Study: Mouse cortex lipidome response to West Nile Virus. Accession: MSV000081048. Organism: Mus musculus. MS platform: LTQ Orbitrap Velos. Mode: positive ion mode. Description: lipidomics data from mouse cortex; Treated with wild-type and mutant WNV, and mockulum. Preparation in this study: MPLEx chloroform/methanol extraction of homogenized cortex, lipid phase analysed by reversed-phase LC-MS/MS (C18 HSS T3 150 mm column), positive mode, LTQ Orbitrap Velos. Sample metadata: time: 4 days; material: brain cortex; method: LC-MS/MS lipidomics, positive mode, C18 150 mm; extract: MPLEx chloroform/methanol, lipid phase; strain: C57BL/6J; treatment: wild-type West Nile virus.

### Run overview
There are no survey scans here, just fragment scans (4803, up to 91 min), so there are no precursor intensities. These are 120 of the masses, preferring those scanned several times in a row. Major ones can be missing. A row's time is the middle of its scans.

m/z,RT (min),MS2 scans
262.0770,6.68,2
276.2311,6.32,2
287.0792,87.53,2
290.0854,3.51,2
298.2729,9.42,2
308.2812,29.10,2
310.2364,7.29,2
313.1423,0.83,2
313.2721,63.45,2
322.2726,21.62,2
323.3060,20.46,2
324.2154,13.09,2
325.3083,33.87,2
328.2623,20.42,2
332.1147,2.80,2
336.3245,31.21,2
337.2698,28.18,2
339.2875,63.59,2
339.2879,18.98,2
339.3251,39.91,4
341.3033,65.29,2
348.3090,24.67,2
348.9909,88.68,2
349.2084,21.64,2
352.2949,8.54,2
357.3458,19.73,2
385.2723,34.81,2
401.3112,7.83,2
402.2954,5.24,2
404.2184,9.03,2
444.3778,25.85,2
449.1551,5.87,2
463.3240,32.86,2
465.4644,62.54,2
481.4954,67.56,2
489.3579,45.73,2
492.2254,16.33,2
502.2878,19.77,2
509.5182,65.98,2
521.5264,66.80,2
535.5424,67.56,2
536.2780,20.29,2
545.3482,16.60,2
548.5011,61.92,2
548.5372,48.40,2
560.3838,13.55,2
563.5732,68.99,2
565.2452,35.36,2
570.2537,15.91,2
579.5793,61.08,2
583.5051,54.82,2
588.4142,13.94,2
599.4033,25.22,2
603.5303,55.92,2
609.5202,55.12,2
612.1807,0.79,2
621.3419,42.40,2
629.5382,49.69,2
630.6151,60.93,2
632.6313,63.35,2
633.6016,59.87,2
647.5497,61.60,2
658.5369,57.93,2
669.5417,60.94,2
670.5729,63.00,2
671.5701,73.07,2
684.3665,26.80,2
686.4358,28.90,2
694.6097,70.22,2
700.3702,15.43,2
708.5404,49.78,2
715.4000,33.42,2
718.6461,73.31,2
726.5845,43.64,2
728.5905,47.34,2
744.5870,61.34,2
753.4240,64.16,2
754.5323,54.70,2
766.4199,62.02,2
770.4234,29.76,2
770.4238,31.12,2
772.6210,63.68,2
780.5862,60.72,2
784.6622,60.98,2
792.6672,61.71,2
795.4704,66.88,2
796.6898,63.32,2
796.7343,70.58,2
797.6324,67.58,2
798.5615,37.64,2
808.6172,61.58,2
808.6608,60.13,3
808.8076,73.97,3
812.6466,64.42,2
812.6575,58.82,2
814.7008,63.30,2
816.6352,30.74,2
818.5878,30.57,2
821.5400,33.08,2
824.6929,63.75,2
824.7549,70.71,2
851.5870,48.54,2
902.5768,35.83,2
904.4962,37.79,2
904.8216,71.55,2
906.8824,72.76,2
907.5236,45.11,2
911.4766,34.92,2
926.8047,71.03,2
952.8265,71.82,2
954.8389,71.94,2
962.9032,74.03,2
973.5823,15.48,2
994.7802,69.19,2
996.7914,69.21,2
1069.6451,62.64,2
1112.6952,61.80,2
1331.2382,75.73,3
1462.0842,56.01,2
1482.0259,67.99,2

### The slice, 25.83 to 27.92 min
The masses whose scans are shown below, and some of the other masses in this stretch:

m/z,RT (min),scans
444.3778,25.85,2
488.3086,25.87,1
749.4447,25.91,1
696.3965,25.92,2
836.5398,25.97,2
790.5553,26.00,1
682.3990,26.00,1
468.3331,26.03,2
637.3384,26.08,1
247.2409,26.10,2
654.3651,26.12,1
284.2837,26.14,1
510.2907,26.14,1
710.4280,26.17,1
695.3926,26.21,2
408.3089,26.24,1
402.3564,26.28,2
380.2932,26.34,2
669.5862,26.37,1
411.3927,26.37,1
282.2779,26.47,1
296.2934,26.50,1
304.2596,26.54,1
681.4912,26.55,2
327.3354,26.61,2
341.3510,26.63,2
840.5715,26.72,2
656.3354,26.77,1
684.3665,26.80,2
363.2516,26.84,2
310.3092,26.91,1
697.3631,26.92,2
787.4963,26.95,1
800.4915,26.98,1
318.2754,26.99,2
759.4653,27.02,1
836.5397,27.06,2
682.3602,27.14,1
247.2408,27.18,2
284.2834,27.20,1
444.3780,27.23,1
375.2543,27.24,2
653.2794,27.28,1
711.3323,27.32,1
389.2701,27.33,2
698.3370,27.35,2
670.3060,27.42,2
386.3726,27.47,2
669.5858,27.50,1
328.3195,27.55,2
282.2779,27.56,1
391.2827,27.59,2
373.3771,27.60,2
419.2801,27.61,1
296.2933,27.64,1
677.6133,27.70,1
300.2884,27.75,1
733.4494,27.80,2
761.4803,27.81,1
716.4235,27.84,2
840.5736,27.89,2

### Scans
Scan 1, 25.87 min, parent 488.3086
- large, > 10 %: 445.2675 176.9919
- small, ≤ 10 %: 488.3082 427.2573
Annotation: Probably LPE O-18:1, C23H48NO6P, as [M+Na]+.
Peaks: m/z 176.9919 C3H7NaO5P+; m/z 427.2573 C21H41NaO5P+; m/z 445.2675 C21H43NaO6P+; m/z 488.3082 C23H48NNaO6P+ precursor

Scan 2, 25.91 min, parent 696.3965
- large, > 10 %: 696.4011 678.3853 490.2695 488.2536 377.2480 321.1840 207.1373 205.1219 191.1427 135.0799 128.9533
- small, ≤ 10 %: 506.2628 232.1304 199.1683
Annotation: Tentative formulas, best first: C33H64NO10P2+ 0.64; C42H54N3O6+ 0.32. The first would be C33H63NO10P2 as [M+H]+. If C33H64NO10P2+: fragments: 678.3853 C33H62NO9P2+, 506.2628 C20H46NO9P2+, 490.2695 C20H46NO8P2+, 488.2536 C20H44NO8P2+, 377.2480 C26H33O2+, 321.1840 C22H25O2+, 207.1373 C13H19O2+, 205.1219 C13H17O2+, 199.1683 C12H23O2+, 191.1427 C13H19O+, 135.0799 C9H11O+.

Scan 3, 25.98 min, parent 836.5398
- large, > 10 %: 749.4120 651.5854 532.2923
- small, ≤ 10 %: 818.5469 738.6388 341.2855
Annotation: Likely formula C46H78NO10P ([M+H]+, ion C46H79NO10P+). Class: Glycerophospholipids. This scan alone may not settle the call.
Peaks: m/z 532.2923 C30H45O6P+•

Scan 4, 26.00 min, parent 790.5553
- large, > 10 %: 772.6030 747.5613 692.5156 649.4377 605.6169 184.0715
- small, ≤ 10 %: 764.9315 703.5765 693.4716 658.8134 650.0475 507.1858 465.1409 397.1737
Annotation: Tentative composition C42H81NO10P+. Some main peaks are unassigned, so the spectrum may be mixed.

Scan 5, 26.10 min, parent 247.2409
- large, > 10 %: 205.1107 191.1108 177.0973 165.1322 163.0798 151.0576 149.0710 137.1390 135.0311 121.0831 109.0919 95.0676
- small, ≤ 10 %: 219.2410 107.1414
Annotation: The ion is C18H31+. This scan alone may not settle the call. Some main peaks are unassigned, so the spectrum may be mixed.

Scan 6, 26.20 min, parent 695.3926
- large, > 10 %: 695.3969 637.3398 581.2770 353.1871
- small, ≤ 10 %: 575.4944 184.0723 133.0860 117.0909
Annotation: Small ions: 133.0860 C6H13O3+, 117.0909 C6H13O2+.

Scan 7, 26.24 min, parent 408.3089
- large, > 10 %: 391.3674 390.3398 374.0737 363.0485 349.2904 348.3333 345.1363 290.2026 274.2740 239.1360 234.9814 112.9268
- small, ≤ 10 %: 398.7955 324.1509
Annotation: Tentative composition C24H42NO4+. Some main peaks are unassigned, so the spectrum may be mixed.

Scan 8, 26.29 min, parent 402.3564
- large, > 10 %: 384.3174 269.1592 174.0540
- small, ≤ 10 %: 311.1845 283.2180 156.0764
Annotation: The ion is C23H48NO4+. This scan alone may not settle the call.

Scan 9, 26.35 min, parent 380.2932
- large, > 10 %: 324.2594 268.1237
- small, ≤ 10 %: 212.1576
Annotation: The ion is C26H38NO+. This scan alone may not settle the call. Some main peaks are unassigned, so the spectrum may be mixed.

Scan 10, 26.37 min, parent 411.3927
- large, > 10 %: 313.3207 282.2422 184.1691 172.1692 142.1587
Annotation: Likely formula C25H50N2O2 ([M+H]+, ion C25H51N2O2+). Class: Fatty Acyls.
Peaks: m/z 142.1587 C9H20N+; m/z 172.1692 C10H22NO+; m/z 184.1691 C11H22NO+; m/z 282.2422 C17H32NO2+; m/z 313.3207 C19H41N2O+

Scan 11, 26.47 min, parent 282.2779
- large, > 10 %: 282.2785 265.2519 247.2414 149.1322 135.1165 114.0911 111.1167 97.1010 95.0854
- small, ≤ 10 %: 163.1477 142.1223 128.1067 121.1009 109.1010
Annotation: Tentatively the lipid FA 18:1 amide (C18H35NO, [M+H]+).
Peaks: m/z 95.0854 C7H11+; m/z 97.1010 C7H13+; m/z 109.1010 C8H13+; m/z 111.1167 C8H15+; m/z 114.0911 C6H12NO+; m/z 121.1009 C9H13+; m/z 128.1067 C7H14NO+; m/z 135.1165 C10H15+; m/z 142.1223 C8H16NO+; m/z 149.1322 C11H17+; m/z 247.2414 C18H31+; m/z 265.2519 C18H33O+; m/z 282.2785 C18H36NO+ precursor

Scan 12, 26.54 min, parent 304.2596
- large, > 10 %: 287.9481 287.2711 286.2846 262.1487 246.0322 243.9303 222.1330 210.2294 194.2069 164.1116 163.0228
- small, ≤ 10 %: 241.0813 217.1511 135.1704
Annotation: The ion is C18H35NNaO+. Another ion of the same compound would help confirm this.

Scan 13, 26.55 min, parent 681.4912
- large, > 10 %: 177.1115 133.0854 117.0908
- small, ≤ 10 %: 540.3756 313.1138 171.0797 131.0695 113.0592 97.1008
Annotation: Small ions: 117.0908 C6H13O2+, 97.1008 C7H13+.

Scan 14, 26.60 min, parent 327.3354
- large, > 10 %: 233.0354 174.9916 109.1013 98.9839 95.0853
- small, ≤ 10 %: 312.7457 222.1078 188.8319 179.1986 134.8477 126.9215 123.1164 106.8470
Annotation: Tentative composition C20H43N2O+. This spectrum alone may not be enough to confirm it.

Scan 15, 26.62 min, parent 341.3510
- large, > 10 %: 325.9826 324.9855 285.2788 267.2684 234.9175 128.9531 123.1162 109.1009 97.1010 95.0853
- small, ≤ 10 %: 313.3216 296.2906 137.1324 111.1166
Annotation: Tentative composition C21H45N2O+. This spectrum alone may not be enough to confirm it.

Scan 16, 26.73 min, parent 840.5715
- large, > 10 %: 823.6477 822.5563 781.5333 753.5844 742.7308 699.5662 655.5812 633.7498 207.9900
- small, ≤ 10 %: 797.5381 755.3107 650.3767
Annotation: Tentative composition C46H83NO10P+.
Peaks: m/z 699.5662 C41H80O6P+; m/z 781.5333 C44H78O9P+

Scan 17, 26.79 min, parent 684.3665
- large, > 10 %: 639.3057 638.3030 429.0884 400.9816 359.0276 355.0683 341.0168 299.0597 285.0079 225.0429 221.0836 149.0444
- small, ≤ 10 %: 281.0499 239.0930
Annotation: Reads as siloxane background ion.

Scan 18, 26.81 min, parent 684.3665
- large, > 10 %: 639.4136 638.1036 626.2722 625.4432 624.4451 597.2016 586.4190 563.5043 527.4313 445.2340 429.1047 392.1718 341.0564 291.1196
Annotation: Reads as siloxane background ion. This scan alone may not settle the call.

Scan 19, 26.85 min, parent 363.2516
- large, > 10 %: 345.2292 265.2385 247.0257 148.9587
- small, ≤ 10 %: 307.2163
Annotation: The ion is C22H35O4+. This scan alone may not settle the call. Some main peaks are unassigned, so the spectrum may be mixed.

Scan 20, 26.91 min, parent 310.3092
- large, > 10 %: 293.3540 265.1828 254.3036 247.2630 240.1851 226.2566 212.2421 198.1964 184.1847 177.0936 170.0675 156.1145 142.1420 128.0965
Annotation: Tentative composition C20H40NO+. Some main peaks are unassigned, so the spectrum may be mixed.

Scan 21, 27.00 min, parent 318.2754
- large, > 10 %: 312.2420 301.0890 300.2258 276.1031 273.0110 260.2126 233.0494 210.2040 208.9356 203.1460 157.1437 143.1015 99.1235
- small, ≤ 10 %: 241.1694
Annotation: Tentative composition C19H37NNaO+. Another ion of the same compound would help confirm this.

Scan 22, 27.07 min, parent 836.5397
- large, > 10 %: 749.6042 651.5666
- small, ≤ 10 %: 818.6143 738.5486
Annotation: Tentative composition C46H79NO10P+. This scan alone may not settle the call.
Peaks: m/z 651.5666 C44H75O3+

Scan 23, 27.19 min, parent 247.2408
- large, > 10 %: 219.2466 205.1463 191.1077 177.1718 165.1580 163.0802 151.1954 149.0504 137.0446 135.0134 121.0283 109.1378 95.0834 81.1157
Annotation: The ion is C18H31+. This scan alone may not settle the call. Some main peaks are unassigned, so the spectrum may be mixed.

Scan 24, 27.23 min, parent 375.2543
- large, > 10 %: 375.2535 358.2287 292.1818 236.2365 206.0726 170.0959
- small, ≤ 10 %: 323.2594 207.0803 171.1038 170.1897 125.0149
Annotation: Neutral losses: NH3 to 358.2287. Small ions: 170.1897 C11H24N+, 170.0959 C12H12N+. Tentative formulas, best first: C23H36ClN2+ 0.31.

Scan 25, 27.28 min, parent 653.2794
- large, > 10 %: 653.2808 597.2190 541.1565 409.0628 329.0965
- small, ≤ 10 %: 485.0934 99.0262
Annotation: Neutral losses: C4H8 to 597.2190. Tentative formulas, best first: C36H42N2NaO8+ 0.14.

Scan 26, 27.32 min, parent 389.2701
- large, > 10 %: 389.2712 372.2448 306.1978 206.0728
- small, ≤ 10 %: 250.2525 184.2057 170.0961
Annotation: Neutral losses: NH3 to 372.2448. Small ions: 170.0961 C12H12N+. Tentative formulas, best first: C24H38ClN2+ 0.46.

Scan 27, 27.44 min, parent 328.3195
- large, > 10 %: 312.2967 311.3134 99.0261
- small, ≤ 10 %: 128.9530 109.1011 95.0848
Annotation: Tentative composition C20H42NO2+. Some main peaks are unassigned, so the spectrum may be mixed.

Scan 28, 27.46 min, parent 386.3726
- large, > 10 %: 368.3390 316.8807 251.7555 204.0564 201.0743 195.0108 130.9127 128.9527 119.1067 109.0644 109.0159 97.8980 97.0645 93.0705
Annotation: Small ions: 119.1067 C6H15O2+, 97.0645 C6H9O+.

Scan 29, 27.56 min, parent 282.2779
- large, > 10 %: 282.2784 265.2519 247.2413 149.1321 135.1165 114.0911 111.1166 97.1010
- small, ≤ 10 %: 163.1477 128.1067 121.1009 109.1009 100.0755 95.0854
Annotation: Tentatively the lipid FA 18:1 amide (C18H35NO, [M+H]+).
Peaks: m/z 95.0854 C7H11+; m/z 97.1010 C7H13+; m/z 100.0755 C5H10NO+; m/z 109.1009 C8H13+; m/z 111.1166 C8H15+; m/z 114.0911 C6H12NO+; m/z 121.1009 C9H13+; m/z 128.1067 C7H14NO+; m/z 135.1165 C10H15+; m/z 149.1321 C11H17+; m/z 247.2413 C18H31+; m/z 265.2519 C18H33O+; m/z 282.2784 C18H36NO+ precursor

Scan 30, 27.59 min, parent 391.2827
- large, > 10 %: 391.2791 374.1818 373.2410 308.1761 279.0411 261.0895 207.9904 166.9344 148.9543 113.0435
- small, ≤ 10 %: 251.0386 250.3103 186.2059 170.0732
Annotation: Tentative composition C24H39O4+. This scan alone may not settle the call. Some main peaks are unassigned, so the spectrum may be mixed.

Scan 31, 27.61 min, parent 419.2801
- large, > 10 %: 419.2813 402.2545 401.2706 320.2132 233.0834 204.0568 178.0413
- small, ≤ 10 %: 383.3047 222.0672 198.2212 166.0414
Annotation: Neutral losses: NH3 to 402.2545, H2O to 401.2706. Tentative formulas, best first: C25H40ClN2O+ 0.56. The first would be C25H39ClN2O as [M+H]+. If C25H40ClN2O+: fragments: 402.2545 C25H37ClNO+, 401.2706 C25H38ClN2+, 383.3047 C25H39N2O+, 320.2132 C20H31ClN+, 233.0834 C13H14ClN2+, 222.0672 C12H13ClNO+, 204.0568 C12H11ClN+, 198.2212 C13H28N+, 178.0413 C10H9ClN+, 166.0414 C9H9ClN+.

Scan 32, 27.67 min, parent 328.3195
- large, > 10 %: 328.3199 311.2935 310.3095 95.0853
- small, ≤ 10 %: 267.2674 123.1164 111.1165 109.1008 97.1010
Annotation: Likely NAE 18:0, CCCCCCCCCCCCCCCCCC(=O)NCCO or a close isomer (C20H41NO2, [M+H]+). Class: Organonitrogen compounds.
Peaks: m/z 95.0853 C7H11+; m/z 97.1010 C7H13+; m/z 109.1008 C8H13+; m/z 111.1165 C8H15+; m/z 123.1164 C9H15+; m/z 267.2674 C18H35O+; m/z 310.3095 C20H40NO+; m/z 311.2935 C20H39O2+; m/z 328.3199 C20H42NO2+ precursor

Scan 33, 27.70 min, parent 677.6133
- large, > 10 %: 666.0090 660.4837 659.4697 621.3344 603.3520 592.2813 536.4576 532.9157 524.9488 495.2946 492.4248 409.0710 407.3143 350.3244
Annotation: The ion is C40H82N2NaO4+. Another ion of the same compound would help confirm this.

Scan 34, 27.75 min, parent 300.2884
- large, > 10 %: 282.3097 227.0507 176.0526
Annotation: The ion is C18H38NO2+.

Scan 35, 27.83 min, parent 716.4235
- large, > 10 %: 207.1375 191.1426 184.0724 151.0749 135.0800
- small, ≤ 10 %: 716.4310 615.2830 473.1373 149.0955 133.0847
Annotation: Tentative composition C42H58N3O7+.
Peaks: m/z 135.0800 C9H11O+; m/z 149.0955 C10H13O+; m/z 151.0749 C9H11O2+; m/z 191.1426 C13H19O+; m/z 207.1375 C13H19O2+; m/z 716.4310 C42H58N3O7+ precursor
Chance of each structure for C42H57N3O7 [M+H]+: Cc1cc(C(C)(C)C)c(O)c(C)c1Cn1c(=O)n(Cc2c(C)cc(C(C)(C)C)c(O)c2C)c(=O)n(Cc2c(C)c(O)c(C(C)(C)C)c(O)c2C)c1=O (in silico) 16%; other 84%

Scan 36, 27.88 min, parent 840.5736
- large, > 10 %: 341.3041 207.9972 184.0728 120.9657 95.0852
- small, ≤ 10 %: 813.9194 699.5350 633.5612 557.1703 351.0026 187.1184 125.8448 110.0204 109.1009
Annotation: Small ions: 109.1009 C8H13+, 95.0852 C7H11+.

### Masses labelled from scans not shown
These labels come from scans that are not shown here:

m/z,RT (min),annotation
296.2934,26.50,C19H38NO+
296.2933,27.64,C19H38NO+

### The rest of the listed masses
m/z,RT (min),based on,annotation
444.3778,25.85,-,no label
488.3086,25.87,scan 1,"likely LPE O-18:1, C23H48NO6P [M+Na]+"
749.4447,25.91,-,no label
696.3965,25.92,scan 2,no label
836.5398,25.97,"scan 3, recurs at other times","probably C46H78NO10P [M+H]+ (perhaps background, or a peak's tail)"
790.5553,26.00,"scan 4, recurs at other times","tentatively C42H81NO10P+ (the spectrum may be mixed) (perhaps background, or a peak's tail)"
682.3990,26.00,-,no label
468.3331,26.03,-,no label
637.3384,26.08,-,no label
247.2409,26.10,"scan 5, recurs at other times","probably C18H31+ (the spectrum may be mixed) (perhaps background, or a peak's tail)"
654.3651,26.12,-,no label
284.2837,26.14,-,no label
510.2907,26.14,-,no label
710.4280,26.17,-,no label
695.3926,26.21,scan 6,no label
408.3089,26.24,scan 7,tentatively C24H42NO4+ (the spectrum may be mixed)
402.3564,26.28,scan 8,probably C23H48NO4+
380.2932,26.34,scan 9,probably C26H38NO+ (the spectrum may be mixed)
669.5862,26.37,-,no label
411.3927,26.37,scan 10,probably C25H50N2O2 [M+H]+
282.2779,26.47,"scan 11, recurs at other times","tentatively FA 18:1 amide, C18H35NO [M+H]+, usually a lab contaminant (perhaps background, or a peak's tail)"
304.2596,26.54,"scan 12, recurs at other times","probably C18H35NNaO+ (perhaps background, or a peak's tail)"
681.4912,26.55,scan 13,no label
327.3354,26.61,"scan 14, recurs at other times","tentatively C20H43N2O+ (perhaps background, or a peak's tail)"
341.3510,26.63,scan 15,tentatively C21H45N2O+
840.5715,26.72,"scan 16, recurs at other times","tentatively C46H83NO10P+ (perhaps background, or a peak's tail)"
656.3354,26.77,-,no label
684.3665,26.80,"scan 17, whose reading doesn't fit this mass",no label
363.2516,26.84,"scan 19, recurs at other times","probably C22H35O4+ (the spectrum may be mixed) (perhaps background, or a peak's tail)"
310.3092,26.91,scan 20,tentatively C20H40NO+ (the spectrum may be mixed)
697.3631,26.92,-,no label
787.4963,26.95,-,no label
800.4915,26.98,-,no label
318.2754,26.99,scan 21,tentatively C19H37NNaO+
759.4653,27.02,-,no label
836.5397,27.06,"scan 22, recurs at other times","tentatively C46H79NO10P+ (perhaps background, or a peak's tail)"
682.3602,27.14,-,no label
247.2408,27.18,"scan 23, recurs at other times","probably C18H31+ (the spectrum may be mixed) (perhaps background, or a peak's tail)"
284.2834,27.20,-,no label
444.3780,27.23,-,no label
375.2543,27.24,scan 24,no label
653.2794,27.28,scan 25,no label
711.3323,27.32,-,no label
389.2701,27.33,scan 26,no label
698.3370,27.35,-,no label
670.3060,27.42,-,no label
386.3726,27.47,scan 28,no label
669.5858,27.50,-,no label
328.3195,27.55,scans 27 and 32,"likely NAE 18:0 or an isomer, C20H41NO2 [M+H]+"
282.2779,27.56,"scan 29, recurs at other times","tentatively FA 18:1 amide, C18H35NO [M+H]+, usually a lab contaminant (perhaps background, or a peak's tail)"
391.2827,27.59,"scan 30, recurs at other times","tentatively C24H39O4+ (the spectrum may be mixed) (perhaps background, or a peak's tail)"
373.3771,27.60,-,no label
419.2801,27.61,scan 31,no label
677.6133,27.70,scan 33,probably C40H82N2NaO4+
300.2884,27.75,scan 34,probably C18H38NO2+
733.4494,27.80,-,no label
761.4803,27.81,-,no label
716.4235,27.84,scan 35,tentatively C42H58N3O7+
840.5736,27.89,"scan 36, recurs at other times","no label (perhaps background, or a peak's tail)"